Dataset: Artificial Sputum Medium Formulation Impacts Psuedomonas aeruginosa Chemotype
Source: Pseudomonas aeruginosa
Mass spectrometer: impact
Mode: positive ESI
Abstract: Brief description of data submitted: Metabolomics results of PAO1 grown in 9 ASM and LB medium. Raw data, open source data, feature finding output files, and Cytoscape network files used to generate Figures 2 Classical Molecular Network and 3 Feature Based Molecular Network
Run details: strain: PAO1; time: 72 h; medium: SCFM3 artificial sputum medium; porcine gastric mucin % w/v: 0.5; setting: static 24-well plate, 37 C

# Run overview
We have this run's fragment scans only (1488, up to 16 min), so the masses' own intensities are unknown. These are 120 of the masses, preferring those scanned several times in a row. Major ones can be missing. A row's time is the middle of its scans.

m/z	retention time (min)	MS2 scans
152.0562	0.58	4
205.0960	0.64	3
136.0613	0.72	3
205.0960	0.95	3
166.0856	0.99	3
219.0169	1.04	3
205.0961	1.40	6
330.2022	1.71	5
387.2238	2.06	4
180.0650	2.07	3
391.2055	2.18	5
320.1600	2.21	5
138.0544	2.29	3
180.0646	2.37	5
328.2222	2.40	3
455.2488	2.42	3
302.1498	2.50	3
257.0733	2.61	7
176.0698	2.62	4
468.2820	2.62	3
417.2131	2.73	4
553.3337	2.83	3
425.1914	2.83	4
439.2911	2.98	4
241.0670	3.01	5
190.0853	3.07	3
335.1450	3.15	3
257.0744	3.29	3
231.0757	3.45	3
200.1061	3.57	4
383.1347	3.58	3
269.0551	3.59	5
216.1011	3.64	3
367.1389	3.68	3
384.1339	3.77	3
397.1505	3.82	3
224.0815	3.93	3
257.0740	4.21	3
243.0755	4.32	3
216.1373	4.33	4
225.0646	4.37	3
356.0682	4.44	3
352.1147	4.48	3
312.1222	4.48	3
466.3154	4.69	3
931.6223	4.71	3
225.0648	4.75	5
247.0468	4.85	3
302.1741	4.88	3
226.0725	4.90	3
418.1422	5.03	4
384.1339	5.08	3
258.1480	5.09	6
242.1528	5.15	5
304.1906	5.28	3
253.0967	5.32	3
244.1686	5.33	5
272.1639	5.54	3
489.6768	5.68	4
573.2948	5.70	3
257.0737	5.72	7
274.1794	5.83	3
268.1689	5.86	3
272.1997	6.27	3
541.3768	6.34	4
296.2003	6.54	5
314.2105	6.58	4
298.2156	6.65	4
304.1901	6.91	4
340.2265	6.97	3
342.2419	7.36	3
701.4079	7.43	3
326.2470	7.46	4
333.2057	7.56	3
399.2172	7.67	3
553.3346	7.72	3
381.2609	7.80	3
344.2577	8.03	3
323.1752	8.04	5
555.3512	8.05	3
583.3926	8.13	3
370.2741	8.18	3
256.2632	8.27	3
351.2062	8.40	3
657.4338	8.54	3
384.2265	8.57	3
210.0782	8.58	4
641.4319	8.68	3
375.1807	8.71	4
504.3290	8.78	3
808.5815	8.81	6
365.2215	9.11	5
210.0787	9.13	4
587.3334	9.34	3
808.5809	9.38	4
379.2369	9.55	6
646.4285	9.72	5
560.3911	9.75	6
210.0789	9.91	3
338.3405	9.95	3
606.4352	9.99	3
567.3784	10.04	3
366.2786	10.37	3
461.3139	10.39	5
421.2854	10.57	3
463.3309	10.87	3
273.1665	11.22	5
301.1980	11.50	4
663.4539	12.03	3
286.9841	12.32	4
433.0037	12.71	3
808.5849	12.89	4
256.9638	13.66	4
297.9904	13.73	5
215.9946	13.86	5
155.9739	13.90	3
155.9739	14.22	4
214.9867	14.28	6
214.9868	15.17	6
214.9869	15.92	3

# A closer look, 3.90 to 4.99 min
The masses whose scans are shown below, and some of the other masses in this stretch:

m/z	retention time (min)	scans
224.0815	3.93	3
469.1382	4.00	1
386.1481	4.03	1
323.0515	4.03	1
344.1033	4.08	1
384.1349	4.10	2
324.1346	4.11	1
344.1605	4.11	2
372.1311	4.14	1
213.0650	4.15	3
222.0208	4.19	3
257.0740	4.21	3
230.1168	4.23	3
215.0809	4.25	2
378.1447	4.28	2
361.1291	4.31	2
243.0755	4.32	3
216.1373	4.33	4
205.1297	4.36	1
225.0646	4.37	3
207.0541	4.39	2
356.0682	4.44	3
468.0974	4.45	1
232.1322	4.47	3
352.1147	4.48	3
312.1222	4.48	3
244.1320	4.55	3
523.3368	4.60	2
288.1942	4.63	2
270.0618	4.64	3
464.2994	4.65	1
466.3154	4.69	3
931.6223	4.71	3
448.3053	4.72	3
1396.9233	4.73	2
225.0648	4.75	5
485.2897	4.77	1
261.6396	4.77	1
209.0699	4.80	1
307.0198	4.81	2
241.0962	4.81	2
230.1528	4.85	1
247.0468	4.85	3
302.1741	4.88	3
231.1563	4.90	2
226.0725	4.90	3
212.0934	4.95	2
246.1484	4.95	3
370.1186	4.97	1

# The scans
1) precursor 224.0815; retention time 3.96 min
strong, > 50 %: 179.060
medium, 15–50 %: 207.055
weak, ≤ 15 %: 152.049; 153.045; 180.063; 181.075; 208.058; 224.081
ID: phenazine-1-carboxamide, NC(=O)c1cccc2nc3ccccc3nc12; C13H9N3O, [M+H]+. No standard was run. Class: Diazanaphthalenes.
Annotated peaks: 179.060 = C12H7N2+ (CH3NO lost) | 207.055 = C13H7N2O+ (NH3 lost) | 224.081 = C13H10N3O+ precursor
Chance of each structure for C13H9N3O [M+H]+: 0.94 phenazine-1-carboxamide, NC(=O)c1cccc2nc3ccccc3nc12 | 0.06 other

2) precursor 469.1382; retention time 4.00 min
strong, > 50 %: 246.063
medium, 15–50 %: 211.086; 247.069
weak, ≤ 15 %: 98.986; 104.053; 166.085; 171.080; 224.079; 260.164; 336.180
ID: Appears at about the same time as scan 1, and the two masses fit one molecule, C13H9N3O, as [M+H]+ there and [2M+Na]+ here. Likely phenazine-1-carboxamide, NC(=O)c1cccc2nc3ccccc3nc12 (C13H9N3O, [2M+Na]+). This ion alone may not settle the call.
Annotated peaks: 171.080 = C12H11O+ | 211.086 = C13H11N2O+ | 246.063 = C13H9N3NaO+

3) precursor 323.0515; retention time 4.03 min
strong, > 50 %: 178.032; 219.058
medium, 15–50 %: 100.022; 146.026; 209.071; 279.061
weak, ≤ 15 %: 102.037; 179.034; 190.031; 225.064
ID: Tentatively CN1C(C(=O)O)CSC1c1csc(-c2ccccc2O)n1 (C14H14N2O3S2, [M+H]+). Class: Carboxylic acids and derivatives.
Annotated peaks: 100.022 = C4H6NS+ | 102.037 = C4H8NS+ | 146.026 = C5H8NO2S+ (C9H7NOS lost) | 178.032 = C9H8NOS+ (C5H7NO2S lost) | 190.031 = C10H8NOS+ (C4H7NO2S lost) | 209.071 = C13H9N2O+ | 219.058 = C11H11N2OS+ (C3H4O2S lost) | 279.061 = C13H15N2OS2+ (CO2 lost)
Chance of each structure for C14H14N2O3S2 [M+H]+: 0.66 CN1C(C(=O)O)CSC1c1csc(-c2ccccc2O)n1 | 0.34 other

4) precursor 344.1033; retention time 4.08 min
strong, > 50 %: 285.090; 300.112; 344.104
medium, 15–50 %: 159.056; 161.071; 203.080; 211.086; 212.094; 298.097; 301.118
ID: Precursor loses CO2 to 300.112, CH2O2 to 298.097. Candidate ion formulas, none certain: C17H15FN3O4+, score 0.68; C20H14N3O3+, score 0.15. Top candidate: [M+H]+ of C17H14FN3O4. Under C17H15FN3O4+: peaks explained: 300.112 C16H15FN3O2+, 298.097 C16H13FN3O2+, 203.080 C11H11N2O2+.

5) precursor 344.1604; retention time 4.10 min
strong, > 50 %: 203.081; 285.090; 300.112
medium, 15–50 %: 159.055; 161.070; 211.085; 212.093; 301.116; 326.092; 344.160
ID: Reads as calcium adduct ion (CaC14H28N2O5+).

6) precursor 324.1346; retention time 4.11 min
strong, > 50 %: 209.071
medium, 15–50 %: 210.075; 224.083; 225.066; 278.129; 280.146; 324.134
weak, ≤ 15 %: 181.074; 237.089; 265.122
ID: Precursor loses CO2 to 280.146, CH2O2 to 278.129.

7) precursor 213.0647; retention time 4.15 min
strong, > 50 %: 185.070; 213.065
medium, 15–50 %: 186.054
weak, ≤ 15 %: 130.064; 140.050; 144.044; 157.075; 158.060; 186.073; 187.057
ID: Neutral formula C12H8N2O2 ([M+H]+); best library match 2-Amino-3H-phenoxazin-3-one, SMILES Nc1cc2nc3ccccc3oc-2cc1=O. Belongs to Organoheterocyclic compounds > Benzoxazines.
Annotated peaks: 130.064 = C9H8N+ (C3HNO2 lost) | 140.050 = C10H6N+ (C2H3NO2 lost) | 144.044 = C9H6NO+ (C3H3NO lost) | 157.075 = C10H9N2+ (C2O2 lost) | 158.060 = C10H8NO+ (C2HNO lost) | 185.070 = C11H9N2O+ (CO lost) | 186.054 = C11H8NO2+ (HCN lost) | 213.065 = C12H9N2O2+ precursor

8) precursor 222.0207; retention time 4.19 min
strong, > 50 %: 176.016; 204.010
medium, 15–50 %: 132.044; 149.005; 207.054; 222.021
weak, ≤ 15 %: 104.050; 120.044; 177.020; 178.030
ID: Tentative: Aeruginoic acid (C10H7NO3S, [M+H]+), O=C(O)c1csc(-c2ccccc2O)n1, or a close isomer. Belongs to Organoheterocyclic compounds / Azoles.
Annotated peaks: 104.050 = C7H6N+ (C3H2O3S lost) | 132.044 = C8H6NO+ (C2H2O2S lost) | 149.005 = C8H5OS+ (C2H3NO2 lost) | 176.016 = C9H6NOS+ (CH2O2 lost) | 204.010 = C10H6NO2S+ (H2O lost) | 222.021 = C10H8NO3S+ precursor

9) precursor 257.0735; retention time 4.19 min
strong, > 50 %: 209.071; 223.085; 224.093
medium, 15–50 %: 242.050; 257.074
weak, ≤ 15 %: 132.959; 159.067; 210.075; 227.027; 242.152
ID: Precursor loses CH4S to 209.071. Candidate ion formulas, none certain: C14H13N2OS+, score 0.84. Top candidate: [M+H]+ of C14H12N2OS. Under C14H13N2OS+: fragments: 227.027 C12H7N2OS+, 223.085 C14H11N2O+, 209.071 C13H9N2O+.

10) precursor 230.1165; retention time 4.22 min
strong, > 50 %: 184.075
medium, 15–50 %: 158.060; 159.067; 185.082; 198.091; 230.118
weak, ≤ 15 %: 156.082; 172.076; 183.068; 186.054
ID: Precursor ion composition C14H16NO2+; no structure assigned.
Annotated peaks: 156.082 = C11H10N+ (C3H6O2 lost) | 158.060 = C10H8NO+ (C4H8O lost) | 159.067 = C10H9NO+• | 172.076 = C11H10NO+ (C3H6O lost) | 183.068 = C12H9NO+• | 184.075 = C12H10NO+ (C2H6O lost) | 185.082 = C12H11NO+• | 186.054 = C11H8NO2+ (C3H8 lost) | 198.091 = C13H12NO+ (CH4O lost) | 230.118 = C14H16NO2+ precursor

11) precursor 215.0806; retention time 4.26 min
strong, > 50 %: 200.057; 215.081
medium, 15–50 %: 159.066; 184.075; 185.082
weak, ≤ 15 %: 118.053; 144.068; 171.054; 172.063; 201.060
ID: The ion is best explained as C12H11N2O2+.
Annotated peaks: 159.066 = C10H9NO+• | 171.054 = C10H7N2O+ (C2H4O lost) | 200.057 = C11H8N2O2+• | 215.081 = C12H11N2O2+ precursor

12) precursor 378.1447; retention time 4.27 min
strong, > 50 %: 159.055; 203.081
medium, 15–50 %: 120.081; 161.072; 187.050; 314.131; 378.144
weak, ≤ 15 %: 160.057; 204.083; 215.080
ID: Precursor loses CH2O2 + H2O to 314.131. Small ions: 120.081 C8H10N+.

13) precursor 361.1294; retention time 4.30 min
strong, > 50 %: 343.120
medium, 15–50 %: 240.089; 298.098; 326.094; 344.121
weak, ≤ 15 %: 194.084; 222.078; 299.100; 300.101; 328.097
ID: Precursor loses H2O to 343.120, H2O + NH3 to 326.094. Candidate ion formulas, none certain: C18H22N2O4P+, score 0.52. Top candidate: [M+H]+ of C18H21N2O4P. Under C18H22N2O4P+: assigned ions: 343.120 C18H20N2O3P+, 326.094 C18H17NO3P+.

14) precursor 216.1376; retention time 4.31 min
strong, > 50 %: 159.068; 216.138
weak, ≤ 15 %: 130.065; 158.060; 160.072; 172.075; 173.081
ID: Tentatively Pseudane V, CCCCCc1cc(=O)c2ccccc2[nH]1 (C14H17NO, [M+H]+). Class: Quinolines and derivatives.
Annotated peaks: 159.068 = C10H9NO+• | 172.075 = C11H10NO+ (C3H8 lost) | 216.138 = C14H18NO+ precursor
Chance of each structure for C14H17NO [M+H]+: 0.55 Pseudane V, CCCCCc1cc(=O)c2ccccc2[nH]1 | 0.10 2-isopentylquinoline-4-one, CC(C)CCc1cc(=O)c2ccccc2[nH]1 | 0.35 other

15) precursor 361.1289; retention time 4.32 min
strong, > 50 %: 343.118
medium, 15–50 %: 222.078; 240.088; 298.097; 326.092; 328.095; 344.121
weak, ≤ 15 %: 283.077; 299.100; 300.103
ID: Precursor loses H2O to 343.118, H2O + NH3 to 326.092. Candidate ion formulas, none certain: C18H22N2O4P+, score 0.54. Top candidate: [M+H]+ of C18H21N2O4P. Under C18H22N2O4P+: peaks explained: 343.118 C18H20N2O3P+, 326.092 C18H17NO3P+.

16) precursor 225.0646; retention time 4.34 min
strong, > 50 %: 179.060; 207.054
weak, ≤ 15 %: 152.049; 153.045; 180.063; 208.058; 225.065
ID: [M+H]+ of phenazine-1-carboxylic acid (C13H8N2O2); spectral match. O=C(O)c1cccc2nc3ccccc3nc12. Class: Organoheterocyclic compounds > Diazanaphthalenes.
Annotated peaks: 152.049 = C11H6N+ (C2H3NO2 lost) | 179.060 = C12H7N2+ (CH2O2 lost) | 207.054 = C13H7N2O+ (H2O lost) | 225.065 = C13H9N2O2+ precursor

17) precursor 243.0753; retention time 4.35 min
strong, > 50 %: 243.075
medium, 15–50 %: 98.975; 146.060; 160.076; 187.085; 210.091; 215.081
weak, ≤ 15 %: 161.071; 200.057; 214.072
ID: Ion C13H11N2O3+, likely [M+H]+ of C13H10N2O3; structure open.
Annotated peaks: 146.060 = C9H8NO+ (C4H3NO2 lost) | 160.076 = C10H10NO+ (C3HNO2 lost) | 161.071 = C9H9N2O+ (C4H2O2 lost) | 187.085 = C11H11N2O+ (C2O2 lost) | 200.057 = C11H8N2O2+• | 214.072 = C12H10N2O2+• | 215.081 = C12H11N2O2+ (CO lost) | 243.075 = C13H11N2O3+ precursor
Chance of each structure for C13H10N2O3 [M+H]+: 0.14 Cc1cc2c(cc1C)Nc1c(c(=O)c(=O)c1=O)N2 | 0.09 CN1C(=O)Cc2cc(N3C(=O)C=CC3=O)ccc21 (in silico) | 0.77 other

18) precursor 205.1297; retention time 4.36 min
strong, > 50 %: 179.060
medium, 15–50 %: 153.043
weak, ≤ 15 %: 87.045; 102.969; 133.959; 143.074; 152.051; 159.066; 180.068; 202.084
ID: Unassigned.

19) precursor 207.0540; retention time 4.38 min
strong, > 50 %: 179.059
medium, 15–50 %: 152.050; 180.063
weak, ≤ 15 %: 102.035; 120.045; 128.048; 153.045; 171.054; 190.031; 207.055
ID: Elutes with scan 16, and together they fit one molecule, C13H8N2O2, as [M+H]+ there and [M+H-H2O]+ here. So this ion is probably C13H7N2O+.
Annotated peaks: 152.050 = C11H6N+ (C2HNO lost) | 179.059 = C12H7N2+ (CO lost) | 207.055 = C13H7N2O+ precursor

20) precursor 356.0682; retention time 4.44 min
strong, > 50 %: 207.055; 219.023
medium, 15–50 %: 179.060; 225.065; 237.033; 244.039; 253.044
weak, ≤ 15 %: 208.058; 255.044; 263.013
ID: Candidate ion formulas, none certain: C10H19N3O7PS+, score 0.24.

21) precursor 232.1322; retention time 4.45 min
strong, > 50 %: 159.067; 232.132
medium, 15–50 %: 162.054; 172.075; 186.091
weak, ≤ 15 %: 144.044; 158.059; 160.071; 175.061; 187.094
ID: Tentatively 1-hydroxy-2-pentylquinolin-4-one, CCCCCc1cc(=O)c2ccccc2n1O (C14H17NO2, [M+H]+). Class: Quinolines and derivatives.
Annotated peaks: 144.044 = C9H6NO+ (C5H12O lost) | 158.059 = C10H8NO+ (C4H10O lost) | 159.067 = C10H9NO+• | 162.054 = C9H8NO2+ (C5H10 lost) | 172.075 = C11H10NO+ (C3H8O lost) | 186.091 = C12H12NO+ (C2H6O lost) | 232.132 = C14H18NO2+ precursor
Chance of each structure for C14H17NO2 [M+H]+: 0.59 1-hydroxy-2-pentylquinolin-4-one, CCCCCc1cc(=O)c2ccccc2n1O | 0.41 other

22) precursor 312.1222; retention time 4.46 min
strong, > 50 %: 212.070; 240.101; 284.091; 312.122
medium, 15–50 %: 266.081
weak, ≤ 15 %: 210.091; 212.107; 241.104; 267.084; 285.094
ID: Ion C18H18NO4+, likely [M+H]+ of C18H17NO4; structure open.
Annotated peaks: 210.091 = C14H12NO+ (C4H6O3 lost) | 212.070 = C13H10NO2+ (C5H8O2 lost) | 212.107 = C14H14NO+ (C4H4O3 lost) | 240.101 = C15H14NO2+ (C3H4O2 lost) | 266.081 = C16H12NO3+ (C2H6O lost) | 284.091 = C16H14NO4+ (C2H4 lost) | 312.122 = C18H18NO4+ precursor
Chance of each structure for C18H17NO4 [M+H]+: 0.10 CCOC(=O)c1oc2c(c1C)c(=O)n1c3c(cccc23)CCC1 (in silico) | 0.90 other

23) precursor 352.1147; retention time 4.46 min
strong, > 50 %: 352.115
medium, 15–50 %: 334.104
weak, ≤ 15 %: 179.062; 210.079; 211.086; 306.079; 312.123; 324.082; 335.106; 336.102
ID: Best ion formula, uncertain: C20H18NO5+. This scan alone may not settle the call.
Annotated peaks: 334.104 = C20H16NO4+ (H2O lost) | 352.115 = C20H18NO5+ precursor

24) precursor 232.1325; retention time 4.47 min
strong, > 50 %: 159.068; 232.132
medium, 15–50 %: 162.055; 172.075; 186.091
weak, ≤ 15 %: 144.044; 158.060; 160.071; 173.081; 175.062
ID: Tentatively 1-hydroxy-2-pentylquinolin-4-one, CCCCCc1cc(=O)c2ccccc2n1O (C14H17NO2, [M+H]+). Class: Quinolines and derivatives.
Annotated peaks: 144.044 = C9H6NO+ (C5H12O lost) | 158.060 = C10H8NO+ (C4H10O lost) | 159.068 = C10H9NO+• | 162.055 = C9H8NO2+ (C5H10 lost) | 172.075 = C11H10NO+ (C3H8O lost) | 186.091 = C12H12NO+ (C2H6O lost) | 232.132 = C14H18NO2+ precursor
Chance of each structure for C14H17NO2 [M+H]+: 0.59 1-hydroxy-2-pentylquinolin-4-one, CCCCCc1cc(=O)c2ccccc2n1O | 0.41 other

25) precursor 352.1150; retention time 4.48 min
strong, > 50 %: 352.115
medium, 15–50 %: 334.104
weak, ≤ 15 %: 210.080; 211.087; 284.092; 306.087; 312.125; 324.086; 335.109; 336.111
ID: Ion C18H19NNaO5+, likely [M+Na]+ of C18H19NO5; structure open.
Annotated peaks: 334.104 = C18H17NNaO4+ (H2O lost) | 352.115 = C18H19NNaO5+ precursor

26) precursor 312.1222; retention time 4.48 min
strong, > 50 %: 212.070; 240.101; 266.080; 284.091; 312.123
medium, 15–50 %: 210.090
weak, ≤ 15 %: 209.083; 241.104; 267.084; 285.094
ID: Ion C18H18NO4+, likely [M+H]+ of C18H17NO4; structure open.
Annotated peaks: 209.083 = C14H11NO+• | 210.090 = C14H12NO+ (C4H6O3 lost) | 212.070 = C13H10NO2+ (C5H8O2 lost) | 240.101 = C15H14NO2+ (C3H4O2 lost) | 266.080 = C16H12NO3+ (C2H6O lost) | 284.091 = C16H14NO4+ (C2H4 lost) | 312.123 = C18H18NO4+ precursor
Chance of each structure for C18H17NO4 [M+H]+: 0.10 CCOC(=O)c1oc2c(c1C)c(=O)n1c3c(cccc23)CCC1 (in silico) | 0.90 other

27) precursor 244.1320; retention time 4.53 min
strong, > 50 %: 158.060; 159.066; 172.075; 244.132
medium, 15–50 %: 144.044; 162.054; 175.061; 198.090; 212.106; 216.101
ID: Ion C15H18NO2+, likely [M+H]+ of C15H17NO2; structure open. Class: Quinolines and derivatives.
Annotated peaks: 144.044 = C9H6NO+ (C6H12O lost) | 158.060 = C10H8NO+ (C5H10O lost) | 162.054 = C9H8NO2+ (C6H10 lost) | 172.075 = C11H10NO+ (C4H8O lost) | 175.061 = C10H9NO2+• | 198.090 = C13H12NO+ (C2H6O lost) | 212.106 = C14H14NO+ (CH4O lost) | 216.101 = C13H14NO2+ (C2H4 lost) | 244.132 = C15H18NO2+ precursor

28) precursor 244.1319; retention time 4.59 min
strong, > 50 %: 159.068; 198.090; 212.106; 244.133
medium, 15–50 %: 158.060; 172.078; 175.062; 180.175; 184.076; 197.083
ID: Level 4: C15H18NO2+.
Annotated peaks: 158.060 = C10H8NO+ (C5H10O lost) | 159.068 = C10H9NO+• | 175.062 = C10H9NO2+• | 184.076 = C12H10NO+ (C3H8O lost) | 197.083 = C13H11NO+• | 198.090 = C13H12NO+ (C2H6O lost) | 212.106 = C14H14NO+ (CH4O lost) | 244.133 = C15H18NO2+ precursor

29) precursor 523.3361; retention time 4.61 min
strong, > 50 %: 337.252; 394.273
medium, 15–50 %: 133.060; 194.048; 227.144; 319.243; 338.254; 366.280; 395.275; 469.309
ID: Level 3: C28H46N2O7 | [M+H]+ | CC(CCC(=O)NCC(=O)NCC(=O)O)C1CCC2C3C(O)CC4CC(O)CCC4(C)C3CC(O)C12C or isomer.
Annotated peaks: 133.060 = C4H9N2O3+ | 227.144 = C16H19O+ | 366.280 = C25H36NO+ | 394.273 = C26H36NO2+

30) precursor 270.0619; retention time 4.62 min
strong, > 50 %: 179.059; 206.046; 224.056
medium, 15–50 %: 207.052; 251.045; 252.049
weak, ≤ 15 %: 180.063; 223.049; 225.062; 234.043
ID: Best ion formula, uncertain: C8H16NO7S+.
Annotated peaks: 206.046 = C7H12NO4S+ (CH2O2 + H2O lost) | 224.056 = C7H14NO5S+ (CH2O2 lost) | 234.043 = C8H12NO5S+ (2 H2O lost)

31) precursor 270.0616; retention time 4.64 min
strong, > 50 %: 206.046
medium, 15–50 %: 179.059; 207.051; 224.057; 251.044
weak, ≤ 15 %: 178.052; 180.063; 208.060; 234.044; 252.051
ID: Best ion formula, uncertain: C8H16NO7S+.
Annotated peaks: 178.052 = C6H12NO3S+ (C2H4O4 lost) | 206.046 = C7H12NO4S+ (CH2O2 + H2O lost) | 224.057 = C7H14NO5S+ (CH2O2 lost) | 234.044 = C8H12NO5S+ (2 H2O lost)

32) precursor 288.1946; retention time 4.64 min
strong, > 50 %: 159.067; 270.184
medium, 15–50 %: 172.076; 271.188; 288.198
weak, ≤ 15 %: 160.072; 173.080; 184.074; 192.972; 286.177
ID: Precursor loses H2O to 270.184. Candidate ion formulas, none certain: C18H26NO2+, score 0.96. Top candidate: [M+H]+ of C18H25NO2. Under C18H26NO2+: fragment formulas: 270.184 C18H24NO+, 172.076 C11H10NO+.

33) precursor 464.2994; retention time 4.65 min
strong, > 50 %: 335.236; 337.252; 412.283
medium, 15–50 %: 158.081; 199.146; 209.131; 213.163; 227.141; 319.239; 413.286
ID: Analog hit: glycocholic acid | CC(CCC(O)=NCC(=O)O)C1CCC2C3C(O)CC4CC(O)CCC4(C)C3CC(O)C12C | [M+H-H2O]+ | delta +15.9949 | +O. That gives C26H42NO6+. The scaffold is a hypothesis.
Annotated peaks: 158.081 = C7H12NO3+ | 209.131 = C16H17+ | 213.163 = C16H21+ | 227.141 = C16H19O+ | 319.239 = C24H31+ | 335.236 = C24H31O+ | 337.252 = C24H33O+

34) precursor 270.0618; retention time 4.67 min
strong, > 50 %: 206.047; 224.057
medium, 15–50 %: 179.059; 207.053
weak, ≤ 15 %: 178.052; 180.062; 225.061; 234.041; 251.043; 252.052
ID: Best ion formula, uncertain: C8H16NO7S+.
Annotated peaks: 178.052 = C6H12NO3S+ (C2H4O4 lost) | 206.047 = C7H12NO4S+ (CH2O2 + H2O lost) | 224.057 = C7H14NO5S+ (CH2O2 lost) | 234.041 = C8H12NO5S+ (2 H2O lost) | 252.052 = C8H14NO6S+ (H2O lost)

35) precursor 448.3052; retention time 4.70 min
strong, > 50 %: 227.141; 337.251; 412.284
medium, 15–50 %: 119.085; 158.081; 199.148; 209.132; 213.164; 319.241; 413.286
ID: Ion formula C26H42NO5+; adduct and structure open. Class: Steroids and steroid derivatives.
Annotated peaks: 119.085 = C9H11+ | 158.081 = C7H12NO3+ | 199.148 = C15H19+ | 209.132 = C16H17+ | 213.164 = C16H21+ | 227.141 = C16H19O+ | 319.241 = C24H31+ | 337.251 = C24H33O+ | 412.284 = C26H38NO3+ (2 H2O lost)

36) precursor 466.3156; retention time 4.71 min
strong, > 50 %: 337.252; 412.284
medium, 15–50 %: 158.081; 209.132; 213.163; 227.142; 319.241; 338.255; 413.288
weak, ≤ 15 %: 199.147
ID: [M+H]+ of glycocholic acid (C26H43NO6); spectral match. CC(CCC(O)=NCC(=O)O)C1CCC2C3C(O)CC4CC(O)CCC4(C)C3CC(O)C12C. Class: Steroids and steroid derivatives.
Annotated peaks: 158.081 = C7H12NO3+ | 199.147 = C15H19+ | 209.132 = C16H17+ | 213.163 = C16H21+ | 227.142 = C16H19O+ | 319.241 = C24H31+ | 337.252 = C24H33O+ | 412.284 = C26H38NO3+ (3 H2O lost)

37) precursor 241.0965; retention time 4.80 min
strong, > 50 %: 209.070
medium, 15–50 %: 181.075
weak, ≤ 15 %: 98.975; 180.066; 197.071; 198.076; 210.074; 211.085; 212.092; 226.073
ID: Best ion formula, uncertain: C14H13N2O2+.
Annotated peaks: 181.075 = C12H9N2+ (C2H4O2 lost) | 209.070 = C13H9N2O+ (CH4O lost) | 211.085 = C13H11N2O+ (CH2O lost)
Chance of each structure for C14H12N2O2 [M+H]+: 0.06 methyl 5,10-dihydrophenazine-1-carboxylate, COC(=O)c1cccc2c1Nc1ccccc1N2 | 0.04 methyl (E)-2-cyano-3-(1-methylindol-3-yl)prop-2-enoate, COC(=O)C(C#N)=Cc1cn(C)c2ccccc12 | 0.90 other

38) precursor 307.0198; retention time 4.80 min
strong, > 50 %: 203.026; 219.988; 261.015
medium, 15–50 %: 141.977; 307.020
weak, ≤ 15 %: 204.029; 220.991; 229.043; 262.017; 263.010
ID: Tentatively O=C(O)C1CSC(c2csc(-c3ccccc3O)n2)=N1 (C13H10N2O3S2, [M+H]+). Class: Carboxylic acids and derivatives.
Annotated peaks: 141.977 = C5H4NS2+ (C8H7NO3 lost) | 203.026 = C10H7N2OS+ (C3H4O2S lost) | 219.988 = C10H6NOS2+ (C3H5NO2 lost) | 229.043 = C12H9N2OS+ (CH2O2S lost) | 261.015 = C12H9N2OS2+ (CH2O2 lost) | 307.020 = C13H11N2O3S2+ precursor
Chance of each structure for C13H10N2O3S2 [M+H]+: 0.52 O=C(O)C1CSC(c2csc(-c3ccccc3O)n2)=N1 | 0.06 C=COc1ccc2nc(C3=NC(C(=O)O)CS3)sc2c1 | 0.03 O=C(O)C1CSC(C=Cc2nc3ccc(O)cc3s2)=N1 | 0.39 other

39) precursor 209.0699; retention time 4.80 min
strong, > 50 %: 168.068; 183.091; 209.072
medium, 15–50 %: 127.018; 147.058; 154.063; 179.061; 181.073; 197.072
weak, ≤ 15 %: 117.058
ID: Ion C13H9N2O+, likely [M+H]+ of C13H8N2O; structure open. Much of the strong signal is not assigned to this ion.

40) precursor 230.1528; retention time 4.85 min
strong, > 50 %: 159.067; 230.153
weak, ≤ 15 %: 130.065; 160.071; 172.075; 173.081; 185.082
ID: Ion C15H20NO+, likely [M+H]+ of C15H19NO; structure open. Class: Quinolines and derivatives.
Annotated peaks: 159.067 = C10H9NO+• | 172.075 = C11H10NO+ (C4H10 lost) | 230.153 = C15H20NO+ precursor
Chance of each structure for C15H19NO [M+H]+: 0.19 2-hexyl-1H-quinolin-4-one, CCCCCCc1cc(=O)c2ccccc2[nH]1 (in silico) | 0.07 2-(2,3-dimethylbutyl)quinoline-4-one, CC(C)C(C)Cc1cc(=O)c2ccccc2[nH]1 | 0.74 other

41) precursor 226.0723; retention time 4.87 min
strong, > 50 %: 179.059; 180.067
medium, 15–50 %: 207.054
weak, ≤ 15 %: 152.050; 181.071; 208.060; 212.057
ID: Reads as calcium adduct ion (CaC6H18O6+). This scan alone may not settle the call.

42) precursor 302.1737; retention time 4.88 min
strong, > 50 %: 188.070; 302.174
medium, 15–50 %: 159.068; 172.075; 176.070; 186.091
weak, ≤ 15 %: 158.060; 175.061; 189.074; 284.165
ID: Ion C18H24NO3+, likely [M+H]+ of C18H23NO3; structure open. Class: Quinolines and derivatives.
Annotated peaks: 158.060 = C10H8NO+ (C8H16O2 lost) | 159.068 = C10H9NO+• | 172.075 = C11H10NO+ (C7H14O2 lost) | 176.070 = C10H10NO2+ (C8H14O lost) | 186.091 = C12H12NO+ (C6H12O2 lost) | 188.070 = C11H10NO2+ (C7H14O lost) | 284.165 = C18H22NO2+ (H2O lost) | 302.174 = C18H24NO3+ precursor
Chance of each structure for C18H23NO3 [M+H]+: 0.10 CCCCCC(=O)CCCc1cc(=O)c2ccccc2n1O (in silico) | 0.90 other

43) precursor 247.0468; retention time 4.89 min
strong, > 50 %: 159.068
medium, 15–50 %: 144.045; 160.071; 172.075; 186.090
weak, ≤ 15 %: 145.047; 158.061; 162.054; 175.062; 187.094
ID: Ion formula C13H8N2NaO2+; adduct and structure open. This ion alone may not settle the call. Much of the strong signal is not assigned to this ion.

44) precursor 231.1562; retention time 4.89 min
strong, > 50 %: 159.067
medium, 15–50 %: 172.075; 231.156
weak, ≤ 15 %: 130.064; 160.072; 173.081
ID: Ion C15H20NO+, likely [M+H]+ of C15H19NO; structure open. The selected precursor is its M+1 isotope peak.

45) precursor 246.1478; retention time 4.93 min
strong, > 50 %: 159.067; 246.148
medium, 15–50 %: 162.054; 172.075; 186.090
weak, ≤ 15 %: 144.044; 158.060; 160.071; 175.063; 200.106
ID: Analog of HHQ (CCCCCCCc1cc(=O)c2ccccc2[nH]1); mass difference +1.9793, +O -CH2. So [M+H]+ of C15H19NO2. The link is tentative.
Annotated peaks: 158.060 = C10H8NO+ (C5H12O lost) | 159.067 = C10H9NO+• | 162.054 = C9H8NO2+ (C6H12 lost) | 172.075 = C11H10NO+ (C4H10O lost) | 186.090 = C12H12NO+ (C3H8O lost) | 246.148 = C15H20NO2+ precursor

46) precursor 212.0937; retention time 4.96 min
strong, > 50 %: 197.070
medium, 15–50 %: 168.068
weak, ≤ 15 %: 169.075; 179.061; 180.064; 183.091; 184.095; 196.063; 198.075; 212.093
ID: Candidate ion formulas, none certain: C7H18NO4S+, score 0.37.

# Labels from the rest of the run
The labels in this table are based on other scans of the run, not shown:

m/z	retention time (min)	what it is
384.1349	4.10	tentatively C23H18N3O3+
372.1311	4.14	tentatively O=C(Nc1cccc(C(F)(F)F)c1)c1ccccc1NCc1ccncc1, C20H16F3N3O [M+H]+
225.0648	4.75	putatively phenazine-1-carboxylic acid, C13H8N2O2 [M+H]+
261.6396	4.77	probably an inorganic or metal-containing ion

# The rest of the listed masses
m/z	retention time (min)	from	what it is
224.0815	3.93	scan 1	phenazine-1-carboxamide, C13H9N3O [M+H]+
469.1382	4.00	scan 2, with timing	probably [2M+Na]+ of the molecule that gives 224.0815 (phenazine-1-carboxamide)
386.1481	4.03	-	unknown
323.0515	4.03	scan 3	tentatively CN1C(C(=O)O)CSC1c1csc(-c2ccccc2O)n1, C14H14N2O3S2 [M+H]+
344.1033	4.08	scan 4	unknown
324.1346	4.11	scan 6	unknown
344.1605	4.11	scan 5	probably a calcium adduct ion
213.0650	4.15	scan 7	putatively 2-Amino-3H-phenoxazin-3-one, C12H8N2O2 [M+H]+
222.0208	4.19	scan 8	tentatively Aeruginoic acid or an isomer, C10H7NO3S [M+H]+
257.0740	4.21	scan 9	unknown
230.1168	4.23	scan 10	C14H16NO2+
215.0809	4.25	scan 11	C12H11N2O2+
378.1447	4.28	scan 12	unknown
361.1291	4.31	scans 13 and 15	unknown
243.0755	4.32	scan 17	probably C13H10N2O3 [M+H]+
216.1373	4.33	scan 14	tentatively Pseudane V, C14H17NO [M+H]+
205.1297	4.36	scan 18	unknown
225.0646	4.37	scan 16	putatively phenazine-1-carboxylic acid, C13H8N2O2 [M+H]+
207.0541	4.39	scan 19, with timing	probably [M+H-H2O]+ of the molecule that gives 225.0646 (putatively phenazine-1-carboxylic acid)
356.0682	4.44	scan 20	unknown
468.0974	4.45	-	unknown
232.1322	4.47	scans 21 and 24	tentatively 1-hydroxy-2-pentylquinolin-4-one, C14H17NO2 [M+H]+
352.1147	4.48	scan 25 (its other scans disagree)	probably C18H19NO5 [M+Na]+
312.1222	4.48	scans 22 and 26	probably C18H17NO4 [M+H]+
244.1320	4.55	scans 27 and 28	probably C15H17NO2 [M+H]+
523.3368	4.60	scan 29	tentatively CC(CCC(=O)NCC(=O)NCC(=O)O)C1CCC2C3C(O)CC4CC(O)CCC4(C)C3CC(O)C12C or an isomer, C28H46N2O7 [M+H]+
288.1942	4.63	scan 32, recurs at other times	unknown (perhaps background, or a peak's tail)
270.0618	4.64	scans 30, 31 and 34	tentatively C8H16NO7S+
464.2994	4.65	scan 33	C26H42NO6+
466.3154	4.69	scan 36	putatively glycocholic acid, C26H43NO6 [M+H]+
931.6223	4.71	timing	probably [2M+H]+ of the molecule that gives 466.3154 (putatively glycocholic acid)
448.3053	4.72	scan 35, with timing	probably [M+H-H2O]+ of the molecule that gives 466.3154 (putatively glycocholic acid)
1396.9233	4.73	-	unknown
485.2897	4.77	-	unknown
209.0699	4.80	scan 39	probably C13H8N2O [M+H]+ (the spectrum may be mixed)
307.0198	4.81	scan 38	tentatively O=C(O)C1CSC(c2csc(-c3ccccc3O)n2)=N1, C13H10N2O3S2 [M+H]+
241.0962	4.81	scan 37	tentatively C14H13N2O2+
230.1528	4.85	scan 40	probably C15H19NO [M+H]+
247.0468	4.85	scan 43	probably C13H8N2NaO2+ (the spectrum may be mixed)
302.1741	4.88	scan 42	probably C18H23NO3 [M+H]+
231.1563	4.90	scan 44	perhaps an isotope peak of C15H20NO+
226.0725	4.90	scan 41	probably a calcium adduct ion
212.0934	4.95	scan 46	unknown
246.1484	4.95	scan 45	probably C15H19NO2 [M+H]+
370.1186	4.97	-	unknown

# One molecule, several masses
- At 3.93 min, 2 masses probably come from one molecule, phenazine-1-carboxamide (C13H9N3O): 224.0815 [M+H]+ and 469.1382 [2M+Na]+.
- At 4.37 min, 2 masses probably come from one molecule, putatively phenazine-1-carboxylic acid (C13H8N2O2): 225.0646 [M+H]+ and 207.0541 [M+H-H2O]+.
- At 4.69 min, 3 masses probably come from one molecule, putatively glycocholic acid (C26H43NO6): 466.3154 [M+H]+, 448.3053 [M+H-H2O]+ and 931.6223 [2M+H]+.